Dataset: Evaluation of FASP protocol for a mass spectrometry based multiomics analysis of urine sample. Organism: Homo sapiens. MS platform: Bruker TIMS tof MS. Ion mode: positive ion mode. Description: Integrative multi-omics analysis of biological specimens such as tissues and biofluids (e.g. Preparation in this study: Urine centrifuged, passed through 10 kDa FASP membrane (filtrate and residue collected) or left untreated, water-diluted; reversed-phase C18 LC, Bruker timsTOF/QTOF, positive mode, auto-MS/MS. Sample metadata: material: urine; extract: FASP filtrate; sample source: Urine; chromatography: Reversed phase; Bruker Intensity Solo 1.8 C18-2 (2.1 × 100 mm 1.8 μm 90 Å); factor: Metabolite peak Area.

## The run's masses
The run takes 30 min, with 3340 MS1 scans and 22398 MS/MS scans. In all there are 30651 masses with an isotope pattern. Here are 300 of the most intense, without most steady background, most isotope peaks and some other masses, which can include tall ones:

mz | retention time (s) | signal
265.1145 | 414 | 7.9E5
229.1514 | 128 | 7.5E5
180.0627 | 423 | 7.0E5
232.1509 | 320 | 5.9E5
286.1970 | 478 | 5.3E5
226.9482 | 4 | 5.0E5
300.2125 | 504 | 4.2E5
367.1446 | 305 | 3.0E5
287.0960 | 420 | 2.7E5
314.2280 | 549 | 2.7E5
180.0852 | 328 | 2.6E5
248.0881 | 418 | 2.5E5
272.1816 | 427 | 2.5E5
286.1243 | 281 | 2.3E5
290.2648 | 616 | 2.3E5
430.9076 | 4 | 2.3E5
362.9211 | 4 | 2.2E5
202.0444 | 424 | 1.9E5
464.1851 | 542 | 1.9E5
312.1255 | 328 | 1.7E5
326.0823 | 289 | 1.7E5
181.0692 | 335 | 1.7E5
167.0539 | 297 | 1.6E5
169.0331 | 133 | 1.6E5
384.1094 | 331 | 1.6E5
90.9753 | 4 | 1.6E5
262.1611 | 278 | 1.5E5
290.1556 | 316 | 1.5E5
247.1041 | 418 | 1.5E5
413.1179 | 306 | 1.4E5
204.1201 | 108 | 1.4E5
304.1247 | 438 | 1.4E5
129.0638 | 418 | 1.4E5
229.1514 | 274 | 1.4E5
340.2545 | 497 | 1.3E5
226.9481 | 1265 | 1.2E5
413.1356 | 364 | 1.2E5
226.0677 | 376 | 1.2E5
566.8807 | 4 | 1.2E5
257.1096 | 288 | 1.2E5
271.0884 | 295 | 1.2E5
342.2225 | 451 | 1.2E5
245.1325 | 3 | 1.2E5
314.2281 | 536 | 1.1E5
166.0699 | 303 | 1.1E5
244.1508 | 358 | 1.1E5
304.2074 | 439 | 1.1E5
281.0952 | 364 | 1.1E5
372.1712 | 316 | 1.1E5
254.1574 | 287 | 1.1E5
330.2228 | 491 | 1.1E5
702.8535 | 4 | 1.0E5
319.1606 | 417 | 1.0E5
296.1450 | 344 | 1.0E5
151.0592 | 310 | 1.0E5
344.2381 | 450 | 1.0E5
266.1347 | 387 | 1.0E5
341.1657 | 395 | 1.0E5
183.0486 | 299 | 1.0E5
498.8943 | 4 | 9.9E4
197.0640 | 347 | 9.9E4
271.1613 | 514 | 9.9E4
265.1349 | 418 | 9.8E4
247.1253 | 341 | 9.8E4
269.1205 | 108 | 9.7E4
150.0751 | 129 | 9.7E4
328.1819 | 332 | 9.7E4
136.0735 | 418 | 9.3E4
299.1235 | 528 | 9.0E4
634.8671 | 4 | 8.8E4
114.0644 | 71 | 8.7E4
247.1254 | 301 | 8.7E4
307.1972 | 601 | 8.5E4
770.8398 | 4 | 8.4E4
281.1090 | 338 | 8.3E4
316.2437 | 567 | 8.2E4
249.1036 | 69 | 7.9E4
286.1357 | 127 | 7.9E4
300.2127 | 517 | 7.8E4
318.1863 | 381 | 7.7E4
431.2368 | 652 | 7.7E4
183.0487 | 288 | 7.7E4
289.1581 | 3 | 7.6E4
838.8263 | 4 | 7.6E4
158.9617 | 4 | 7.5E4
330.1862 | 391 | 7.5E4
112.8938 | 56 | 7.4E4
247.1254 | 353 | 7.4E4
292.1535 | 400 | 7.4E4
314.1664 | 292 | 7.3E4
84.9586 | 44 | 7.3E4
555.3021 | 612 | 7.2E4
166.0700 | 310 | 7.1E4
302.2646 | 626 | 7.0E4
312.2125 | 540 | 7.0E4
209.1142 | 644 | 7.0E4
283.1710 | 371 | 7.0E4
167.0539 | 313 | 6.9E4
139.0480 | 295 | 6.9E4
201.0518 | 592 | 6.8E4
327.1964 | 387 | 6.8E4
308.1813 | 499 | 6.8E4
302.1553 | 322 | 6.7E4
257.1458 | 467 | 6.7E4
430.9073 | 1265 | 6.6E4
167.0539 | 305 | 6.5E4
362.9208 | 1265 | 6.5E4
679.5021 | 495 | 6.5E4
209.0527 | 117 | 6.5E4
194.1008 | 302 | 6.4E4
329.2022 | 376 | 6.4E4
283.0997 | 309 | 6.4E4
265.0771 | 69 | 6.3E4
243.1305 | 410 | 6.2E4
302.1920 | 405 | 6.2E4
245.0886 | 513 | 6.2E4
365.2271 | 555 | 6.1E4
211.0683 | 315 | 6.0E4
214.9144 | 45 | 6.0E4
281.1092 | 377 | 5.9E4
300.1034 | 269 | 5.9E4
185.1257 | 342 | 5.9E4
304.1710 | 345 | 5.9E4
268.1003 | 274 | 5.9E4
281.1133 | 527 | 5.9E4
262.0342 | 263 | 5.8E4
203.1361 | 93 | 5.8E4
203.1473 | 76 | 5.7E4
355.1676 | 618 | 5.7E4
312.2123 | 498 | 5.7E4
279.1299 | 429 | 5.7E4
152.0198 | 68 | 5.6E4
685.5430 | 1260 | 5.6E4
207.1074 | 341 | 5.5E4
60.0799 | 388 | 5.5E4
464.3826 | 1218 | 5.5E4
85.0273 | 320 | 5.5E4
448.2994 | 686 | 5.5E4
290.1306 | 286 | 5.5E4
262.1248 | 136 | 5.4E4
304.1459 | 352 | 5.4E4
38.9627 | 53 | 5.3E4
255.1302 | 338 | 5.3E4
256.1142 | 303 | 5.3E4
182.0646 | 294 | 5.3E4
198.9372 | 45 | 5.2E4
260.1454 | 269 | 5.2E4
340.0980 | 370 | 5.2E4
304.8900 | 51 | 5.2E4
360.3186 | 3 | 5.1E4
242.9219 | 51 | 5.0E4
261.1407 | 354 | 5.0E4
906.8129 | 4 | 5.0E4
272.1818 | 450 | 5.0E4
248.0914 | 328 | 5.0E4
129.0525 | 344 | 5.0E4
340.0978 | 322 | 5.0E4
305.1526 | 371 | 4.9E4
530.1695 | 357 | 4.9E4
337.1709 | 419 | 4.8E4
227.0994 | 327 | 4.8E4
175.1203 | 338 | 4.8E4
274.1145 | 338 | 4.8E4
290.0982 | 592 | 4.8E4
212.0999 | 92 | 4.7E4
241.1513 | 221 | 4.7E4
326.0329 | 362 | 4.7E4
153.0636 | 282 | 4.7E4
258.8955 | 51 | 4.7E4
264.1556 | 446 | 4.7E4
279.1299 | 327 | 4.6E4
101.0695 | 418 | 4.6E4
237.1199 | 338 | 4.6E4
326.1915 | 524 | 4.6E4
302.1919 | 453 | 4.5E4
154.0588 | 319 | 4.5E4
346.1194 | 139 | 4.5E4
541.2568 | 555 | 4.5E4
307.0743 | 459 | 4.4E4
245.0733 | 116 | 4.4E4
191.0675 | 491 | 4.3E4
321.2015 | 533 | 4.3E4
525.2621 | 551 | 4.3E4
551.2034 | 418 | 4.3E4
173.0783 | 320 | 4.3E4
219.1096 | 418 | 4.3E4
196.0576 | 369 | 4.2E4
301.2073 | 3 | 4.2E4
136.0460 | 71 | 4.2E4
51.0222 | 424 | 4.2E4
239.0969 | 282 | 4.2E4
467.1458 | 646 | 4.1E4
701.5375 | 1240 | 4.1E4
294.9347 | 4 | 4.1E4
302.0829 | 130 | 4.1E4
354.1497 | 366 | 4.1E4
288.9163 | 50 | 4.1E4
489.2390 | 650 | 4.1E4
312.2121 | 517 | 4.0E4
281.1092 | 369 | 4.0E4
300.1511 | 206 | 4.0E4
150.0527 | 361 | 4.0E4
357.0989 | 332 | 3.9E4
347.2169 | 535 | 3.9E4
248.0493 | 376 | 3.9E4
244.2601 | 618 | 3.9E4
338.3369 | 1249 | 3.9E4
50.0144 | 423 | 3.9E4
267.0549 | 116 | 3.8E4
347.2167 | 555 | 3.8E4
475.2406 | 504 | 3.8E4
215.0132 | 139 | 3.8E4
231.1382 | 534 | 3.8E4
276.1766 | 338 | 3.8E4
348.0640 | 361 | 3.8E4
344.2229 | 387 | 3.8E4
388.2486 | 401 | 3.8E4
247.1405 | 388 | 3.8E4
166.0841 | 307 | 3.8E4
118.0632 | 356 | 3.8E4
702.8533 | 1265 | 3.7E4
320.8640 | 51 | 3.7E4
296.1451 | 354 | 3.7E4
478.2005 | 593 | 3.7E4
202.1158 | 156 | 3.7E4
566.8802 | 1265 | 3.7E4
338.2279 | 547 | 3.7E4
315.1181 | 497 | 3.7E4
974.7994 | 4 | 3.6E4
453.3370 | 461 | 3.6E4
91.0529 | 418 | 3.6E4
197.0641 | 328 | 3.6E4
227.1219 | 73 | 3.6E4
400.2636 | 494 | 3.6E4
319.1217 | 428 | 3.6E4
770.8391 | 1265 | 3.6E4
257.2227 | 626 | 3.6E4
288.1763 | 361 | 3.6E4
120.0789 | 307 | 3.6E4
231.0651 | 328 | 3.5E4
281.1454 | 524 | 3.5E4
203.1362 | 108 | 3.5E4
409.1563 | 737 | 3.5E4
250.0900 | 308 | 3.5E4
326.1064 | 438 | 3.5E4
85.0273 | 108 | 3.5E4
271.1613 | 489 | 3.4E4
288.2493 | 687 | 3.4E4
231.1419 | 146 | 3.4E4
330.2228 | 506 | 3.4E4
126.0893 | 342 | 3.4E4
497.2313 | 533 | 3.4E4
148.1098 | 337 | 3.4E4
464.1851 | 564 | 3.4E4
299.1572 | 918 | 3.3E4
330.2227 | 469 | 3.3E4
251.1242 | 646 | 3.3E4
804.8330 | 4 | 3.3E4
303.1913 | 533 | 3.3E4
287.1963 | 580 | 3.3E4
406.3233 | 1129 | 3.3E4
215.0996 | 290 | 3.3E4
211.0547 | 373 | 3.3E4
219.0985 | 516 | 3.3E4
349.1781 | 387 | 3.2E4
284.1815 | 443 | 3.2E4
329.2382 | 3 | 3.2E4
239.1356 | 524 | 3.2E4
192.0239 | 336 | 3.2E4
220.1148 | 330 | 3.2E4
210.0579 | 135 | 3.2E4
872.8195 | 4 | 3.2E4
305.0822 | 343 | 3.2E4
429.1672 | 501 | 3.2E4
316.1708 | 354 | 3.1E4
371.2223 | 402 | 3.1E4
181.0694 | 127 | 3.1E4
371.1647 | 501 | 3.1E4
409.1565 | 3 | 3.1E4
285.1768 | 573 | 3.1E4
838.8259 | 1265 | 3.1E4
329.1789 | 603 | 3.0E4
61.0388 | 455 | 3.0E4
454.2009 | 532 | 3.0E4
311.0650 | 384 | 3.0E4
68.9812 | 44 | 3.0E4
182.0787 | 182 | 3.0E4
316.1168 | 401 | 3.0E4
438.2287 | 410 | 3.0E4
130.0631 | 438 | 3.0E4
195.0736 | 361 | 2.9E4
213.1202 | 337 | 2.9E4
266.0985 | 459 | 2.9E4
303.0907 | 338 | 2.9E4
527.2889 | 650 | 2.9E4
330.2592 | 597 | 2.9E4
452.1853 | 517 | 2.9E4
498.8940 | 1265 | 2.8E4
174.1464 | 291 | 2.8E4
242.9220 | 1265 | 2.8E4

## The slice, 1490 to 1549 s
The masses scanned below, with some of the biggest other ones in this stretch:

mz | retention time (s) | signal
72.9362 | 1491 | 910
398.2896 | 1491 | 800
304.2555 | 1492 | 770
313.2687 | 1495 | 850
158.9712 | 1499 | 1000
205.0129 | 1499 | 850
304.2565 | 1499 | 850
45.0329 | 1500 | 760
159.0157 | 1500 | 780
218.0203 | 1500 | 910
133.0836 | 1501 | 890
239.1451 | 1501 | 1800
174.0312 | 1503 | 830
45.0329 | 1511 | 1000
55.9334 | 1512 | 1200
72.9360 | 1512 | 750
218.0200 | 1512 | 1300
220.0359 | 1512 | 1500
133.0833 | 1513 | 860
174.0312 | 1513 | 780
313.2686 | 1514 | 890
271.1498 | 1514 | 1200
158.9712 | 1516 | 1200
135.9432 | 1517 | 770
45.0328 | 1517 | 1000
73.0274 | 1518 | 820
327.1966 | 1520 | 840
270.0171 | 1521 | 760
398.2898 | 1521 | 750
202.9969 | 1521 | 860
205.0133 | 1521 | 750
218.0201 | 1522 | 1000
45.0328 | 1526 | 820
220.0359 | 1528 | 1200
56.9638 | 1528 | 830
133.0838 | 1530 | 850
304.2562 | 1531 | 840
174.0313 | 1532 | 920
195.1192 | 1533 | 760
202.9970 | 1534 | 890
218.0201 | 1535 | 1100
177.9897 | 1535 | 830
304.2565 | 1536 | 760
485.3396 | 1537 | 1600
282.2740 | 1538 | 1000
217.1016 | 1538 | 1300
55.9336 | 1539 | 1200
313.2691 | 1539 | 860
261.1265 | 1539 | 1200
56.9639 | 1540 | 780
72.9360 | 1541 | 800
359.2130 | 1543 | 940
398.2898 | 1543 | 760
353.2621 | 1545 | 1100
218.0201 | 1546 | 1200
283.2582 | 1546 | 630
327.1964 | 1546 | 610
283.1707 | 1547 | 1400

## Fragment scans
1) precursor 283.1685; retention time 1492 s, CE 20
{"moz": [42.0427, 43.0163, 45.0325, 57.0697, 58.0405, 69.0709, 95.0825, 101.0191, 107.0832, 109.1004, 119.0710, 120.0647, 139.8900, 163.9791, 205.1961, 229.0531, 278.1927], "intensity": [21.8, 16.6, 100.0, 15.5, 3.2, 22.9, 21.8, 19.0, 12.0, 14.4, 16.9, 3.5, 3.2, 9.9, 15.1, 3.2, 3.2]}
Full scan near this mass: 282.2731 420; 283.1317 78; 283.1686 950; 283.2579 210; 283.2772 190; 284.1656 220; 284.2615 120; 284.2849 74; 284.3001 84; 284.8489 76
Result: Fragments with one fitting formula: 69.0709 C5H9+, 57.0697 C4H9+, 45.0325 C2H5O+, 43.0163 C2H3O+. Ranked ion formulas (unconfirmed): C16H27O2S+, score 0.08. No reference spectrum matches.

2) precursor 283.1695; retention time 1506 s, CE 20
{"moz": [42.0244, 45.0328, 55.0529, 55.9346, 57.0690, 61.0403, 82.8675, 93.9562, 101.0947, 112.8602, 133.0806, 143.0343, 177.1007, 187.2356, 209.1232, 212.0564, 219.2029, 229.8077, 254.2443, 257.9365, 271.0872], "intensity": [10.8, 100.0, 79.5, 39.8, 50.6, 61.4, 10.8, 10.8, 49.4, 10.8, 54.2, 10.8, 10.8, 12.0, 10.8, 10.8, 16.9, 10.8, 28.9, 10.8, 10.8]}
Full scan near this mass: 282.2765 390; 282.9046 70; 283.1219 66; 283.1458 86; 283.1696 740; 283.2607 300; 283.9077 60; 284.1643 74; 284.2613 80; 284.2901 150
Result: Fragments with one fitting formula: 57.0690 C4H9+, 55.0529 C4H7+, 45.0328 C2H5O+. Formula: undetermined. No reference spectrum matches.

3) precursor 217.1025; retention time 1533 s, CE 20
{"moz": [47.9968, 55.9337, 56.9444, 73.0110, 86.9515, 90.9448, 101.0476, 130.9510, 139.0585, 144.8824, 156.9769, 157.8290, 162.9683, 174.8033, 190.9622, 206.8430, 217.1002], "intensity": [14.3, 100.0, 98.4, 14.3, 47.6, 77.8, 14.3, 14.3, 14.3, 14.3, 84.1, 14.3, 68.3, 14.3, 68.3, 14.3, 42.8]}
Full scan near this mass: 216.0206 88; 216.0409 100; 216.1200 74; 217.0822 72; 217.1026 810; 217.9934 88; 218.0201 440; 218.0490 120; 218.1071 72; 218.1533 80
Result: Reads as inorganic or metal-containing ion. A better scan would help confirm this.

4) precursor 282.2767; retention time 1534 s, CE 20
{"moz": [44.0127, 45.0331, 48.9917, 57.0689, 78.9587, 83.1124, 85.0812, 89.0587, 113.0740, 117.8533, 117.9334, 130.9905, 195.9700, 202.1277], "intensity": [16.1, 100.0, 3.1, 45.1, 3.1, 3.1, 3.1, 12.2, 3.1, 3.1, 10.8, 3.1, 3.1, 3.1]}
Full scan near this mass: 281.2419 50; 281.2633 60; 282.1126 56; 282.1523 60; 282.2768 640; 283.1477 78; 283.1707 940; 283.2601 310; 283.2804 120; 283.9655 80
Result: Best ion formula, uncertain: C18H36NO+.
Peak assignments: 44.0127 CH2NO+; 45.0331 C2H5O+; 57.0689 C4H9+

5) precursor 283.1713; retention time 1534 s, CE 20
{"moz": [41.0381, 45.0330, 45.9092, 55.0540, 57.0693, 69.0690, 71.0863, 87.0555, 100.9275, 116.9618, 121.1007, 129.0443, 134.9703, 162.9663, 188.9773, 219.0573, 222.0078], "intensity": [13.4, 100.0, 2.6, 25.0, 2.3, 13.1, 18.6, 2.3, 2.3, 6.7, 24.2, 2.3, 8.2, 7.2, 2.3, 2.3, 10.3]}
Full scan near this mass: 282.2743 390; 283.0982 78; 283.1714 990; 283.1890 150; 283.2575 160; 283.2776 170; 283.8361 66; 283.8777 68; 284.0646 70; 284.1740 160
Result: Ion C12H27O7+, likely [M+H]+ of C12H26O7; structure open.
Peak assignments: 41.0381 C3H5+; 45.0330 C2H5O+; 55.0540 C4H7+; 69.0690 C5H9+; 71.0863 C5H11+; 121.1007 C9H13+
Possible structures for C12H26O7 [M+H]+ (probability): Hexaethylene glycol, OCCOCCOCCOCCOCCOCCO 0.12; OCCOCC(CCO)(COCCO)COCCO 0.11; something else 0.77

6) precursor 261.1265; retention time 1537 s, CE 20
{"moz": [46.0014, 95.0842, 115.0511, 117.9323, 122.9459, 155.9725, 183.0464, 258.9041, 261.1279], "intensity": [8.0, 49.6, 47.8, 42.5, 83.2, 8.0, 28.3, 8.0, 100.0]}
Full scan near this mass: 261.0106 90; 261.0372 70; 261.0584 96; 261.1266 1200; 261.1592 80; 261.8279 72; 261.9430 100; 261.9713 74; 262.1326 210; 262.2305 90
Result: Best ion formula, uncertain: C10H22NaO6+. This ion alone may not settle the call.

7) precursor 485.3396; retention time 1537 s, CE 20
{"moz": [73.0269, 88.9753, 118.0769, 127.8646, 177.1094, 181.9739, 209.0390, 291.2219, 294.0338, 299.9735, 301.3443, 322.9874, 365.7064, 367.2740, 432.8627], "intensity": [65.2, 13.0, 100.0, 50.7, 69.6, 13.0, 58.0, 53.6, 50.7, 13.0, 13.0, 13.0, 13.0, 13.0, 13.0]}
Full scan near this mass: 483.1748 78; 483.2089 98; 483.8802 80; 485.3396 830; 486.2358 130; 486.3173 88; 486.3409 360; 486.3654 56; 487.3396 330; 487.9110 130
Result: Best ion formula, uncertain: C27H49O7+. A better scan would help confirm this.

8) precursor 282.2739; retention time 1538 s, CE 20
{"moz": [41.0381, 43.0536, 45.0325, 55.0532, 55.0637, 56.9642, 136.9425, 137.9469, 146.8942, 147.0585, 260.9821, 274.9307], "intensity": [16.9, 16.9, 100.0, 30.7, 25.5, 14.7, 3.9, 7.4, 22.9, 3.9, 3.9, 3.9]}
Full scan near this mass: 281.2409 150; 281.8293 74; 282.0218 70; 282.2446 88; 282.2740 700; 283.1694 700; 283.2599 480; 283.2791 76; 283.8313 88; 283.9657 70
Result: The ion is C18H36NO+. A better scan would help confirm this.
Peak assignments: 41.0381 C3H5+; 43.0536 C3H7+; 45.0325 C2H5O+; 55.0532 C4H7+

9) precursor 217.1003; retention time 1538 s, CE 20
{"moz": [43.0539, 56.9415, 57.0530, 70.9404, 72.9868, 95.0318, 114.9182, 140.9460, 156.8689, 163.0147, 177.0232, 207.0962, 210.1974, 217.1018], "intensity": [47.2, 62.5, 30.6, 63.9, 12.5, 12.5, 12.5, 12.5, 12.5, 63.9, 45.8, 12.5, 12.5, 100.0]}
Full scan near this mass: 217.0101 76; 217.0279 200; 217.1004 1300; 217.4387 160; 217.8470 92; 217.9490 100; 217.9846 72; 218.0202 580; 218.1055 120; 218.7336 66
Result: Reads as inorganic or metal-containing ion. A better scan would help confirm this.

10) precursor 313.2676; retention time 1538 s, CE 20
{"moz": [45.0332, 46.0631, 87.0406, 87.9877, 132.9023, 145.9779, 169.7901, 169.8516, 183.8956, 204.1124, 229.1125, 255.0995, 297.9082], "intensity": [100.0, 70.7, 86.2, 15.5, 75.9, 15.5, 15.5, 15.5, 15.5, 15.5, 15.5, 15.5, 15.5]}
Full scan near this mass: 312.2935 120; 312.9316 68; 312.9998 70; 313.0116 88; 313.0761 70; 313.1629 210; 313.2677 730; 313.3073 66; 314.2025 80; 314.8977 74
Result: Fragments with one fitting formula: 46.0631 C2H8N+, 45.0332 C2H5O+. Formula: undetermined. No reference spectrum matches. The spectrum may be mixed.

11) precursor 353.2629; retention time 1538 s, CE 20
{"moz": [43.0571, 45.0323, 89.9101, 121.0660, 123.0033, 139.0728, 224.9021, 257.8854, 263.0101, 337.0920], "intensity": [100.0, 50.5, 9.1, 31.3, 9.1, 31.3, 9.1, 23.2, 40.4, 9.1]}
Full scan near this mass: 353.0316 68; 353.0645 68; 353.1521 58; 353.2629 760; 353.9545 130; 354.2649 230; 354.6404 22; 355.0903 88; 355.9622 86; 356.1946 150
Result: Best ion formula, uncertain: C21H37O4+. This ion alone may not settle the call. Much of the strong signal is not assigned to this ion.

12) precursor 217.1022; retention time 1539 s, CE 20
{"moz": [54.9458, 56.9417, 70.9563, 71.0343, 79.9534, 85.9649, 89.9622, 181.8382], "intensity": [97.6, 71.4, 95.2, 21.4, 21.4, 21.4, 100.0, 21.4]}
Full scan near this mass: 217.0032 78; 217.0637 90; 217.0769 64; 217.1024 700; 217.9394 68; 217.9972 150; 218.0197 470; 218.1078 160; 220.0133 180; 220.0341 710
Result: Reads as inorganic or metal-containing ion. A better scan would help confirm this.

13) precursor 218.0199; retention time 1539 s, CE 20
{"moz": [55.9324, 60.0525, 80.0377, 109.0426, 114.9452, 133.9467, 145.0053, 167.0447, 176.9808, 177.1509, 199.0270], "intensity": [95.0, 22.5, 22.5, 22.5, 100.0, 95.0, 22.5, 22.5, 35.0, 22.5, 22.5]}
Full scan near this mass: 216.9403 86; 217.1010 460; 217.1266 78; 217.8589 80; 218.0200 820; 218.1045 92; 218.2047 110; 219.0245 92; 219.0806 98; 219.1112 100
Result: Reads as inorganic or metal-containing ion. A better scan would help confirm this.

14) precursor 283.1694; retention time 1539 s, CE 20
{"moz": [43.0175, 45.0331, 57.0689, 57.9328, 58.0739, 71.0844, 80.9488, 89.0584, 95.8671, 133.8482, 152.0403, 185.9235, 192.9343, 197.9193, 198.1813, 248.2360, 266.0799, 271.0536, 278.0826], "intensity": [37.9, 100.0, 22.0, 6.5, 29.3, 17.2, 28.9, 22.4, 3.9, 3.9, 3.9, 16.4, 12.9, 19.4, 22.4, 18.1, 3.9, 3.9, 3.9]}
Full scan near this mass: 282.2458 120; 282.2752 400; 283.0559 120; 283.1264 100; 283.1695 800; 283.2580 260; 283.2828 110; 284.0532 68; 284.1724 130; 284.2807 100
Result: Fragments with one fitting formula: 89.0584 C4H9O2+, 71.0844 C5H11+, 57.0689 C4H9+, 45.0331 C2H5O+, 43.0175 C2H3O+. Commonly read as 89.0584 (polyethylene glycol unit), though other structures fit. Ranked ion formulas (unconfirmed): C19H23O2+, score 0.35. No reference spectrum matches. The spectrum may be mixed.

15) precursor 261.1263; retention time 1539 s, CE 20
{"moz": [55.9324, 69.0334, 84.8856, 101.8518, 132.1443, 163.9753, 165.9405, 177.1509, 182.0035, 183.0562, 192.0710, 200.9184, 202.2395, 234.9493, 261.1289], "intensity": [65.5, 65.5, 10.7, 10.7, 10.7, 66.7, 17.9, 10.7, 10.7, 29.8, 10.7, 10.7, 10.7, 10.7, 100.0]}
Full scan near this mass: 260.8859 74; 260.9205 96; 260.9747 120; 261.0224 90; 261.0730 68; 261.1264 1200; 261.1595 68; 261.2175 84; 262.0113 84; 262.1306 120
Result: Best ion formula, uncertain: C10H22NaO6+. This ion alone may not settle the call. Much of the strong signal is not assigned to this ion.

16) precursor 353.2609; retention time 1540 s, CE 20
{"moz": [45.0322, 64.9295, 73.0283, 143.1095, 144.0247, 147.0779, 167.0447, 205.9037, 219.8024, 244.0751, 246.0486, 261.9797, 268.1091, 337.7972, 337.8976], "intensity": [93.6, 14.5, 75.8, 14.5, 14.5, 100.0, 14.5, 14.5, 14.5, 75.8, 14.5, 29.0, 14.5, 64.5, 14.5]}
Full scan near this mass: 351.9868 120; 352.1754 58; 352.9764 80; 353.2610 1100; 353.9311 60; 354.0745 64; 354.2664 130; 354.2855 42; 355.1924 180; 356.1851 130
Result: Fragments with one fitting formula: 73.0283 C3H5O2+, 45.0322 C2H5O+. Formula: undetermined. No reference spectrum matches.

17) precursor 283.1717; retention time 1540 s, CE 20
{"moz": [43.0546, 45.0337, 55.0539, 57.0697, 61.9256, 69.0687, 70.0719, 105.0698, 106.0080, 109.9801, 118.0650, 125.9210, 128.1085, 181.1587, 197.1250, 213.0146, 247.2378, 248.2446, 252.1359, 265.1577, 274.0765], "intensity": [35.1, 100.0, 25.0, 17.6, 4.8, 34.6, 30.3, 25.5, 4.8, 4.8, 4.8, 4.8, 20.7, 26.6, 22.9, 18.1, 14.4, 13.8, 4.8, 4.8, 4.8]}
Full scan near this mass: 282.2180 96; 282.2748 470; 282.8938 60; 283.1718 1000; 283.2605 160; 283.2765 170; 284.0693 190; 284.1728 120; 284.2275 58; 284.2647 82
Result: Ion C12H27O7+, likely [M+H]+ of C12H26O7; structure open. A better scan would help confirm this.
Peak assignments: 43.0546 C3H7+; 45.0337 C2H5O+; 55.0539 C4H7+; 57.0697 C4H9+; 69.0687 C5H9+; 105.0698 C8H9+
Possible structures for C12H26O7 [M+H]+ (probability): Hexaethylene glycol, OCCOCCOCCOCCOCCOCCO 0.18; OCCOCC(CCO)(COCCO)COCCO 0.08; something else 0.74

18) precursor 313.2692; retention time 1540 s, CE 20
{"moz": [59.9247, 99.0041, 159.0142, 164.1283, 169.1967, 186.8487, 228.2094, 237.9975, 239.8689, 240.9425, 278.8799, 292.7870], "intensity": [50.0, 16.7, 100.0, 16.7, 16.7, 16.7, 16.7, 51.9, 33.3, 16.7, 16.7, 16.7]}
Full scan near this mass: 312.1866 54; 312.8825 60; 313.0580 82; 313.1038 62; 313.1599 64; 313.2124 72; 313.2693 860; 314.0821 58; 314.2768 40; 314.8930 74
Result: Best ion formula, uncertain: C19H37O3+. A better scan would help confirm this. Much of the strong signal is not assigned to this ion.

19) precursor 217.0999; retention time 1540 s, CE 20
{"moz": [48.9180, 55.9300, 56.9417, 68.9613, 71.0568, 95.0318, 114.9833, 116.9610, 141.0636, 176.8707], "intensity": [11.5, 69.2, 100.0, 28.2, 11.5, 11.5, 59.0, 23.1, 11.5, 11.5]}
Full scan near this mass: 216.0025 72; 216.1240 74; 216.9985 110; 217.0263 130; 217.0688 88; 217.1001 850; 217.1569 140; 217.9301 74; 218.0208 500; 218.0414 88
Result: Reads as inorganic or metal-containing ion. A better scan would help confirm this.

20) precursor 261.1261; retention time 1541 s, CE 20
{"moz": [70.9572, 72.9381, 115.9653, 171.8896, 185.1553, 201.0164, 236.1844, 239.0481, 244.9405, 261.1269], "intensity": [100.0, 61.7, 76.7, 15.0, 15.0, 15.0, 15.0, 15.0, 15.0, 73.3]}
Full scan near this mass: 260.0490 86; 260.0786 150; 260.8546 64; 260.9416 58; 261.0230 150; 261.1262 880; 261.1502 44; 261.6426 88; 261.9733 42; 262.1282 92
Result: Best ion formula, uncertain: C10H22NaO6+. This ion alone may not settle the call. Much of the strong signal is not assigned to this ion.

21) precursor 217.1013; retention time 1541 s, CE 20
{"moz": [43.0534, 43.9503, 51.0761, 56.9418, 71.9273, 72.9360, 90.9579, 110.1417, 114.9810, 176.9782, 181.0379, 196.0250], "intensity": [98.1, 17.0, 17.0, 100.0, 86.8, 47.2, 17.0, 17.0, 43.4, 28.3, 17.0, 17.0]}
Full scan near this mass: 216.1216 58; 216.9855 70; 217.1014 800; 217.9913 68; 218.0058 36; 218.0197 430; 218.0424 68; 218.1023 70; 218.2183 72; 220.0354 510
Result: Reads as inorganic or metal-containing ion. A better scan would help confirm this.

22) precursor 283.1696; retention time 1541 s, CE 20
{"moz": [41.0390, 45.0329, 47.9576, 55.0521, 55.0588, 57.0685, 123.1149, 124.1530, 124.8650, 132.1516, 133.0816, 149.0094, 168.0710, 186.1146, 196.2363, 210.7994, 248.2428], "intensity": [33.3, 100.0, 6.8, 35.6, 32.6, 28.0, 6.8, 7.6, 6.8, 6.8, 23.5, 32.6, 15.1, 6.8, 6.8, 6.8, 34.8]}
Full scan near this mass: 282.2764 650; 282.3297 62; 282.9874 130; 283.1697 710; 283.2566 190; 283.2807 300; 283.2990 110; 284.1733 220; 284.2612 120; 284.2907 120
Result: Fragments with one fitting formula: 57.0685 C4H9+, 55.0521 C4H7+, 45.0329 C2H5O+, 41.0390 C3H5+. Formula: undetermined. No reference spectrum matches. The spectrum may be mixed.

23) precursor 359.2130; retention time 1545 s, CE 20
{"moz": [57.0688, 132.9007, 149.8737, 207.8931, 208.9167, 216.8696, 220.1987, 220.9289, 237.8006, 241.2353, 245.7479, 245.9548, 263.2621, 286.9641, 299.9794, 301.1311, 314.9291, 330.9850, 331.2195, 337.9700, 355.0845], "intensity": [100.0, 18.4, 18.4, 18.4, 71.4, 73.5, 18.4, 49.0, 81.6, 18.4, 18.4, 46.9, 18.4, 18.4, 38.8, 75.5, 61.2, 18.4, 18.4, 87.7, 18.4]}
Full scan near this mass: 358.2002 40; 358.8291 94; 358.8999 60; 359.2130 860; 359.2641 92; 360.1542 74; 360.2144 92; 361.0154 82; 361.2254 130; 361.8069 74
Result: Neutral losses: CO to 331.2195. Fragments with one fitting formula: 57.0688 C4H9+. Formula: undetermined. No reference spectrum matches.

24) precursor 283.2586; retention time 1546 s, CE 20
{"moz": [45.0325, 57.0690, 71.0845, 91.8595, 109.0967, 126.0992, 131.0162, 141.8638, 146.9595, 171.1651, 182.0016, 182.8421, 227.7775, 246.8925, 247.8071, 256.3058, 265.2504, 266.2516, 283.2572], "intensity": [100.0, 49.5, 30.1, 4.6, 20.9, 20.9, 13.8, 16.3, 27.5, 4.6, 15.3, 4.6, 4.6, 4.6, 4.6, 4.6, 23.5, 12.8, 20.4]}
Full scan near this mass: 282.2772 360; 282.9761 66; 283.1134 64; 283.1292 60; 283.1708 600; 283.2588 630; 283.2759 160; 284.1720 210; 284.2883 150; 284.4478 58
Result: Ranked ion formulas (unconfirmed): C18H35O2+, score 0.60. The first would be C18H34O2 as [M+H]+. Under C18H35O2+: peaks explained: 265.2504 C18H33O+, 71.0845 C5H11+, 57.0690 C4H9+, 45.0325 C2H5O+. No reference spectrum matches. The spectrum may be mixed.

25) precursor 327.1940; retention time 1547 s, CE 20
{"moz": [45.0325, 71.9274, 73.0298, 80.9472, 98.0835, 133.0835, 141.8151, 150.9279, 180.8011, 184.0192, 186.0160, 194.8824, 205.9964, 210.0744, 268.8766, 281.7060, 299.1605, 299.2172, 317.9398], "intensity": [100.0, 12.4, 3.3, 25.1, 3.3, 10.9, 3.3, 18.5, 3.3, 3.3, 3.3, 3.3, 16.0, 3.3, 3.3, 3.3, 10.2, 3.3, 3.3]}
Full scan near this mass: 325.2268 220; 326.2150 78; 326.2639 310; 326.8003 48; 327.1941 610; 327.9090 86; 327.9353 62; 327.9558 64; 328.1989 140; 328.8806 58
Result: Neutral losses: C2H4 to 299.1605. Fragments with one fitting formula: 45.0325 C2H5O+. Ranked ion formulas (unconfirmed): C21H27O3+, score 0.31. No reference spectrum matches.

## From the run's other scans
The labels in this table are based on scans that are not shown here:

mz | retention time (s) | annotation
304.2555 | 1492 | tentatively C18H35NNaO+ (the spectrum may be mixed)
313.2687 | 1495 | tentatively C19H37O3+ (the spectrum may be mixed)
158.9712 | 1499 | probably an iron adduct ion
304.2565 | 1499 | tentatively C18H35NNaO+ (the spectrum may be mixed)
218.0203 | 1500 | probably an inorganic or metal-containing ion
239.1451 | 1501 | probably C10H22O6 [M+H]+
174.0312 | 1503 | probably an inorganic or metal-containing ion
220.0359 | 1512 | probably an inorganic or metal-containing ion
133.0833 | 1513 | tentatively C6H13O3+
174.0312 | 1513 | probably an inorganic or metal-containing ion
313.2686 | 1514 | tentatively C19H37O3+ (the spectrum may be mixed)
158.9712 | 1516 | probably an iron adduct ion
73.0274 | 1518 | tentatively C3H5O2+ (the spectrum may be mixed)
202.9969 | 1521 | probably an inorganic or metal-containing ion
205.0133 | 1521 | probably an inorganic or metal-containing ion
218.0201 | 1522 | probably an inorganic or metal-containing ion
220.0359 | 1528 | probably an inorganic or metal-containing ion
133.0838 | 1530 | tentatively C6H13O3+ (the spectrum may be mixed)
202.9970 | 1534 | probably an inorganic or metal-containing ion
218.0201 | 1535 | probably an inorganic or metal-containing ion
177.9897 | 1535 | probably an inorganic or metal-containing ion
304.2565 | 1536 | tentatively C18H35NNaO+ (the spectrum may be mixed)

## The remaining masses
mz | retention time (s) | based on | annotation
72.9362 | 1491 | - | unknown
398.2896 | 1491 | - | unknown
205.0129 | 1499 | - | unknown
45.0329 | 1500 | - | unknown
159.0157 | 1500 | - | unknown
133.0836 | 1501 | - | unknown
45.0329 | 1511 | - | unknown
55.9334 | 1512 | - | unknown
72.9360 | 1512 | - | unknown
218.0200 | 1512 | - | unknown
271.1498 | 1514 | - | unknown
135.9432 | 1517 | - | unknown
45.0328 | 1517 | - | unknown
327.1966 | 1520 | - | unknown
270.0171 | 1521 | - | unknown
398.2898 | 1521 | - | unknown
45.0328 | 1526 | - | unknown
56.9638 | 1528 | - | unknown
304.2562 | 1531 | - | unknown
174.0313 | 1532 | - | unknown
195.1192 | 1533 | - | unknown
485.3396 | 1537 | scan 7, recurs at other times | tentatively C27H49O7+ (perhaps background, or a peak's tail)
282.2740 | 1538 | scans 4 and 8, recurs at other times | tentatively C18H36NO+ (perhaps background, or a peak's tail)
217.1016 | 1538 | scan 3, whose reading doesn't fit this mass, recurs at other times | unknown (perhaps background, or a peak's tail)
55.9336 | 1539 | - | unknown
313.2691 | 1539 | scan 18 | tentatively C19H37O3+ (the spectrum may be mixed)
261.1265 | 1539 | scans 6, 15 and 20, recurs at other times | tentatively C10H22NaO6+ (perhaps background, or a peak's tail)
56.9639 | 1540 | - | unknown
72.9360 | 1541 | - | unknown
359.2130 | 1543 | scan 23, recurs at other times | unknown (perhaps background, or a peak's tail)
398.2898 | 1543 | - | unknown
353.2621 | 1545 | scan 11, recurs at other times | tentatively C21H37O4+ (the spectrum may be mixed) (perhaps background, or a peak's tail)
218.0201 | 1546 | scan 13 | probably an inorganic or metal-containing ion
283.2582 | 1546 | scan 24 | unknown
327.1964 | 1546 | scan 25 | unknown
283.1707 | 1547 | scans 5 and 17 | probably C12H26O7 [M+H]+